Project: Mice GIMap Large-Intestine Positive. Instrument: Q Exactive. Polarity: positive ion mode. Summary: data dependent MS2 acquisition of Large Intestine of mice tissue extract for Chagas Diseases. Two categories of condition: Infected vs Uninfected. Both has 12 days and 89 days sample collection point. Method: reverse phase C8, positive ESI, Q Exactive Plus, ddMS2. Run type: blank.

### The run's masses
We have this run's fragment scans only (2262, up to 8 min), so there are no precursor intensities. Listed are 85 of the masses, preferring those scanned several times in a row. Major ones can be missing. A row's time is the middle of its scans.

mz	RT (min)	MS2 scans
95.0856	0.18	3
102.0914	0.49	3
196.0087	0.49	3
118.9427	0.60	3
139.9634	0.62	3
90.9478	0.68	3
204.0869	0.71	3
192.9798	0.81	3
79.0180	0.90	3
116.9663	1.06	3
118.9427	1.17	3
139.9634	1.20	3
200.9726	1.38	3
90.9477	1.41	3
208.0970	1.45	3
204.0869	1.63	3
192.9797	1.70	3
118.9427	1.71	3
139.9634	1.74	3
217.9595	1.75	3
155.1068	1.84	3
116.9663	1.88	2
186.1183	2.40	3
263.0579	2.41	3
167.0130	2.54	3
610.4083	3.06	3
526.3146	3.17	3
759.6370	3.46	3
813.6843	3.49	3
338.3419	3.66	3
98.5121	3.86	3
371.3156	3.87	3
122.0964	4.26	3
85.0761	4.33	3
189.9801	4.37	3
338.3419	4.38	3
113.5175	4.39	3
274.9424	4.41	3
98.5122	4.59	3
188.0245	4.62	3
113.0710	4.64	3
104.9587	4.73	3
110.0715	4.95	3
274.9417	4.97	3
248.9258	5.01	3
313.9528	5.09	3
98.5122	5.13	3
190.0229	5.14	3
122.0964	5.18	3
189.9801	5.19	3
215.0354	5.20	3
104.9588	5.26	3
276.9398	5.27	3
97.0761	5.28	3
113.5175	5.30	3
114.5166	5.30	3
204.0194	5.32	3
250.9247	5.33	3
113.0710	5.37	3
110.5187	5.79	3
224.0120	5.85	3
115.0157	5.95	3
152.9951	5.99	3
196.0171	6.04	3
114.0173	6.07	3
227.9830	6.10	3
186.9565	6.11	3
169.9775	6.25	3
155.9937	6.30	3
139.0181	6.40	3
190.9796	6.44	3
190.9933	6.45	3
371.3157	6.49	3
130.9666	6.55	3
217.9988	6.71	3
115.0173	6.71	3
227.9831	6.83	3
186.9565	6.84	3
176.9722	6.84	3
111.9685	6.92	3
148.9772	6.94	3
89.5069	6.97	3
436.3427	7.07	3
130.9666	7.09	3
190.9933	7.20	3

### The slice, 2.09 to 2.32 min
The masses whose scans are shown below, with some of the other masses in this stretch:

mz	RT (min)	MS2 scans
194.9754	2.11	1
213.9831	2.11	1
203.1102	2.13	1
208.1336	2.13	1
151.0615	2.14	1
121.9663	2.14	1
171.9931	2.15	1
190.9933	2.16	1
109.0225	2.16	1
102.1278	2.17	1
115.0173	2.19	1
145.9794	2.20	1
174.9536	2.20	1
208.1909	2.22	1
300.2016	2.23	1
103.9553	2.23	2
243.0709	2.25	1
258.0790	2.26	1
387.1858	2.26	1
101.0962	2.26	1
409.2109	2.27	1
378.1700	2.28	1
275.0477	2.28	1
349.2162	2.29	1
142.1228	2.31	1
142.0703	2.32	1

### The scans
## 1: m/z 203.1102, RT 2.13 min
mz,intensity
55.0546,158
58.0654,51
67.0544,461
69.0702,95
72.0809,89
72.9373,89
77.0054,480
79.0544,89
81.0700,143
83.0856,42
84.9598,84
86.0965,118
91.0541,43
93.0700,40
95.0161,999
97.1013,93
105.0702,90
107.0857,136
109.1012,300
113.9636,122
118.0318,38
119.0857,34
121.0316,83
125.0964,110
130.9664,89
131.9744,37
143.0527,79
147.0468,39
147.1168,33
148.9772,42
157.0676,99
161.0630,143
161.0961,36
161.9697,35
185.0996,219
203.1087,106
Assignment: Precursor ion composition C10H19O2S+; no structure assigned.
Fragment ions:
203.1087 C10H19O2S+ precursor
185.0996 C10H17OS+
161.0630 C7H13O2S+
157.0676 C8H13OS+
143.0527 C7H11OS+
125.0964 C8H13O+
121.0316 C4H9O2S+
109.1012 C8H13+
107.0857 C8H11+
105.0702 C8H9+
97.1013 C7H13+
95.0161 C2H7O2S+
93.0700 C7H9+
91.0541 C7H7+
83.0856 C6H11+
81.0700 C6H9+
79.0544 C6H7+
77.0054 C2H5OS+
69.0702 C5H9+
67.0544 C5H7+
55.0546 C4H7+

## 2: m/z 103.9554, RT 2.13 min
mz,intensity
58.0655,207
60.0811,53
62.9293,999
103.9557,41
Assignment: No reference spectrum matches. Formula: undetermined.

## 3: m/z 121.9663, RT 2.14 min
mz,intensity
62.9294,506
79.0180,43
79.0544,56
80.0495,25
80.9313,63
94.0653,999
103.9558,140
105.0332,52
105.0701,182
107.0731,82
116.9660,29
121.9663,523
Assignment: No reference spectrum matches. Formula: undetermined. Neutral losses: H2O to 103.9558.

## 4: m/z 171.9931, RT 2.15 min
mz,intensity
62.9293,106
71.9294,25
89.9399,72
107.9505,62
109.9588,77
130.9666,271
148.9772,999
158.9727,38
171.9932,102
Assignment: Likely inorganic or metal-containing ion.

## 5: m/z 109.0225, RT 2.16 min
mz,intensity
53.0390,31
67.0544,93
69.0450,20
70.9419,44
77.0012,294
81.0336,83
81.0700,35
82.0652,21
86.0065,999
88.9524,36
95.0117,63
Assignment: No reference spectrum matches. Formula: undetermined.

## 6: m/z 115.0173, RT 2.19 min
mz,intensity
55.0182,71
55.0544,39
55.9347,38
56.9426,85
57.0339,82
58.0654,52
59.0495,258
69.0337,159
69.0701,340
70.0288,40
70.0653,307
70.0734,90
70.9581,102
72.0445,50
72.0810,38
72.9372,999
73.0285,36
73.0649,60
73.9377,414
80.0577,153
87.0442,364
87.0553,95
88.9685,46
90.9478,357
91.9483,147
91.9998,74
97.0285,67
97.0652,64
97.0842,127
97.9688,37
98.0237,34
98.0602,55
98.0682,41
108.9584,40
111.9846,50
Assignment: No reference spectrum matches. Formula: undetermined.

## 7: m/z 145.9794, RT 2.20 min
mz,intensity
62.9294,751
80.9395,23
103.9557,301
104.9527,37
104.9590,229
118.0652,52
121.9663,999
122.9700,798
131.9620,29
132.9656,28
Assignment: Likely inorganic or metal-containing ion.

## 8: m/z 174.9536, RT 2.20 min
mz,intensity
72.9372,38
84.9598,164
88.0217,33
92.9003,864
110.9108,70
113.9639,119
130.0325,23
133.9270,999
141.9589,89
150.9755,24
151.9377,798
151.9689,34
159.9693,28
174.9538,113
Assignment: Likely inorganic or metal-containing ion.

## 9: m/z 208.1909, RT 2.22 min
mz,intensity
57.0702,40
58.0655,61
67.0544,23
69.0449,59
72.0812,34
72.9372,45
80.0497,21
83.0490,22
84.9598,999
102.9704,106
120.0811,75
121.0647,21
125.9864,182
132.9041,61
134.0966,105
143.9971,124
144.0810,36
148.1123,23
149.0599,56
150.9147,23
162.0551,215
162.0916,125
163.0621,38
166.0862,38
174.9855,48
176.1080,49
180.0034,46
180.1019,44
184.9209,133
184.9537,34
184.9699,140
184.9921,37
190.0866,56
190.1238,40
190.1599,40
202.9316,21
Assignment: Best ion formula, uncertain: C10H26NO3+. The call may need more than this one scan. Much of the strong signal is not assigned to this ion.

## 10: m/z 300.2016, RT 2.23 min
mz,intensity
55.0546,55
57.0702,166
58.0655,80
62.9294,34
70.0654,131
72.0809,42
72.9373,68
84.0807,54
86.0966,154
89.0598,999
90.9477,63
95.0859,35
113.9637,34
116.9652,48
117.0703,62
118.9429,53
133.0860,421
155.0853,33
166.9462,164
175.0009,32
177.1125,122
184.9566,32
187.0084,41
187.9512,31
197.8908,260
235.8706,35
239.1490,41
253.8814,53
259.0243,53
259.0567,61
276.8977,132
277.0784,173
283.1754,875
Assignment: C12H26O7, seen as [M+NH4]+; assigned to Hexaethylene glycol, OCCOCCOCCOCCOCCOCCO.
Candidates for C12H26O7 [M+NH4]+, with the chance of each:
Hexaethylene glycol, OCCOCCOCCOCCOCCOCCO: 0.90
something else: 0.10
Fragment ions:
283.1754 C12H27O7+
239.1490 C10H23O6+
133.0860 C6H13O3+
117.0703 C9H9+
89.0598 C4H9O2+
57.0702 C4H9+
55.0546 C4H7+

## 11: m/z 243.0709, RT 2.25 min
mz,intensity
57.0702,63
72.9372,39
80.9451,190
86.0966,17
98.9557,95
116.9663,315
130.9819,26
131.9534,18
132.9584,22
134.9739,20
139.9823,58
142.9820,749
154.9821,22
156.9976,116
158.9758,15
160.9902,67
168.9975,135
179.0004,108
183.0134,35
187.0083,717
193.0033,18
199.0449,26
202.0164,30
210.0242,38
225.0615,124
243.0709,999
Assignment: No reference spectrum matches. Formula: undetermined. Neutral losses: H2O to 225.0615, C4H8 to 187.0083. Low-mass fragments fit 57.0702 C4H9+.

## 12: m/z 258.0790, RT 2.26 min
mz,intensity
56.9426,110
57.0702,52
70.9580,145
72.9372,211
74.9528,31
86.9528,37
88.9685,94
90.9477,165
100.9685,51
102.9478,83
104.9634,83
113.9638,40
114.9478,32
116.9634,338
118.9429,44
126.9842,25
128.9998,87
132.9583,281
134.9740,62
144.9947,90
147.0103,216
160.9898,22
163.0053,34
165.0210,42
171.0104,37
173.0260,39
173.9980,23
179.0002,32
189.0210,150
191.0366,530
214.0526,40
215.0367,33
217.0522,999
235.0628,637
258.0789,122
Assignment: Probably not a sample metabolite as such: iron adduct ion, FeC10H20NO3+.

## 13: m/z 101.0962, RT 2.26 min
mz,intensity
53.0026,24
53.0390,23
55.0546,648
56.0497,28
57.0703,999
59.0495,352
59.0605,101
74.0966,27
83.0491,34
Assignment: C6H13O+; most likely C6H12O as [M+H]+. No structure assigned.
Candidates, with the chance of each:
n-Butyl vinyl ether, C=COCCCC as [M+H]+: 0.18
2-Butoxyethanol, CCCCOCCO as [M+H-H2O]+: 0.04
1-ethenoxy-2-methylpropane, C=COCC(C)C as [M+H]+: 0.04
3-methylpentanal, CCC(C)CC=O as [M+H]+: 0.03
3,3-Dimethylbutyraldehyde, CC(C)(C)CC=O as [M+H]+: 0.03
something else: 0.68
Fragment ions:
59.0495 C3H7O+
57.0703 C4H9+
55.0546 C4H7+

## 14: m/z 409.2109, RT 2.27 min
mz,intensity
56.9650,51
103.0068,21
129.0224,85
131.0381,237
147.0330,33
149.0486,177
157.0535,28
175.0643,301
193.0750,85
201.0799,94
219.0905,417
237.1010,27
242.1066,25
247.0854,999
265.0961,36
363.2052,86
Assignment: Likely metal adduct ion.

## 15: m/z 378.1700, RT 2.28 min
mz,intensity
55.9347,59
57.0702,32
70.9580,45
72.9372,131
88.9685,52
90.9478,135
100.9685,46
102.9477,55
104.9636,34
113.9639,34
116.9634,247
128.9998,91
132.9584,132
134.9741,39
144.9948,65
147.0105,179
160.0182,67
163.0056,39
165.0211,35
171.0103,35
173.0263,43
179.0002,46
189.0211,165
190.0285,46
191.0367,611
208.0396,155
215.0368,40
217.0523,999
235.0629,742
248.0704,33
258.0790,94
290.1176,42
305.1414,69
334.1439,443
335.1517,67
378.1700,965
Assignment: Probably not a sample metabolite as such: iron adduct ion, FeC16H34O6+.

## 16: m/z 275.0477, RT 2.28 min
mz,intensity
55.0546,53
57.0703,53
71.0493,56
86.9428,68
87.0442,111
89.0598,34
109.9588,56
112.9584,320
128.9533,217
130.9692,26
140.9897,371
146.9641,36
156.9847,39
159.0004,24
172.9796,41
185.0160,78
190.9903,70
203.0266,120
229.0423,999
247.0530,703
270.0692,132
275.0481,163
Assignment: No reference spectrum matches. Formula: undetermined. Neutral losses: CO to 247.0530, CH2O2 to 229.0423. Low-mass fragments fit 71.0493 C4H7O+, 57.0703 C4H9+, 55.0546 C4H7+.

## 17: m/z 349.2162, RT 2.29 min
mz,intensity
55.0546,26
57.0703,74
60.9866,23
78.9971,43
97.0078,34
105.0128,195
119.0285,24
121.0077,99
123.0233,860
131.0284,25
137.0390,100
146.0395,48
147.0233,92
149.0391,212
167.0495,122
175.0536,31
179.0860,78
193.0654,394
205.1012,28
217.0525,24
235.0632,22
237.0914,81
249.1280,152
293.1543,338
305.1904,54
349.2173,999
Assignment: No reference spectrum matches. Ranked ion formulas (unconfirmed): C24H29O2+ 0.76. If C24H29O2+: fragment formulas: 305.1904 C22H25O+, 293.1543 C20H21O2+, 249.1280 C18H17O+, 237.0914 C16H13O2+, 193.0654 C14H9O+, 179.0860 C14H11+, 167.0495 C12H7O+, 57.0703 C4H9+. Neutral losses: C4H8 to 293.1543.

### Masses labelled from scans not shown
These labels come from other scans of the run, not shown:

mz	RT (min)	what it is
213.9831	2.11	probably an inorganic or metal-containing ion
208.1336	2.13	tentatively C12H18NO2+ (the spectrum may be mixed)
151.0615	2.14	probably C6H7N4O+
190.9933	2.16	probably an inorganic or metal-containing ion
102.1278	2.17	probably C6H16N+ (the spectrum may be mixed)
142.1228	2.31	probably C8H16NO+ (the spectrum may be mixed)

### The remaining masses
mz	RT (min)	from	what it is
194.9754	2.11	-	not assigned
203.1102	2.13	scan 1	C10H19O2S+
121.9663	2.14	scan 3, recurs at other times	not assigned (perhaps background, or a peak's tail)
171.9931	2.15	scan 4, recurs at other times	probably an inorganic or metal-containing ion (perhaps background, or a peak's tail)
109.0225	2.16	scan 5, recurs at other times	not assigned (perhaps background, or a peak's tail)
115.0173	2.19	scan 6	not assigned
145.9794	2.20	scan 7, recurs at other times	probably an inorganic or metal-containing ion (perhaps background, or a peak's tail)
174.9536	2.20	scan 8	probably an inorganic or metal-containing ion
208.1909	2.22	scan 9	tentatively C10H26NO3+ (the spectrum may be mixed)
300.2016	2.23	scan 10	Hexaethylene glycol, C12H26O7 [M+NH4]+, usually a lab contaminant
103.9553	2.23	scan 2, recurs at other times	not assigned (perhaps background, or a peak's tail)
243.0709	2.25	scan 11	not assigned
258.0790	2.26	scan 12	probably an iron adduct ion
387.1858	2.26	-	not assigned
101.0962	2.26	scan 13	probably C6H12O [M+H]+
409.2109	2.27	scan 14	probably a metal adduct ion
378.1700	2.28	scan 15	probably an iron adduct ion
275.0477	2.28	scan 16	not assigned
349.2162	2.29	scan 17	not assigned
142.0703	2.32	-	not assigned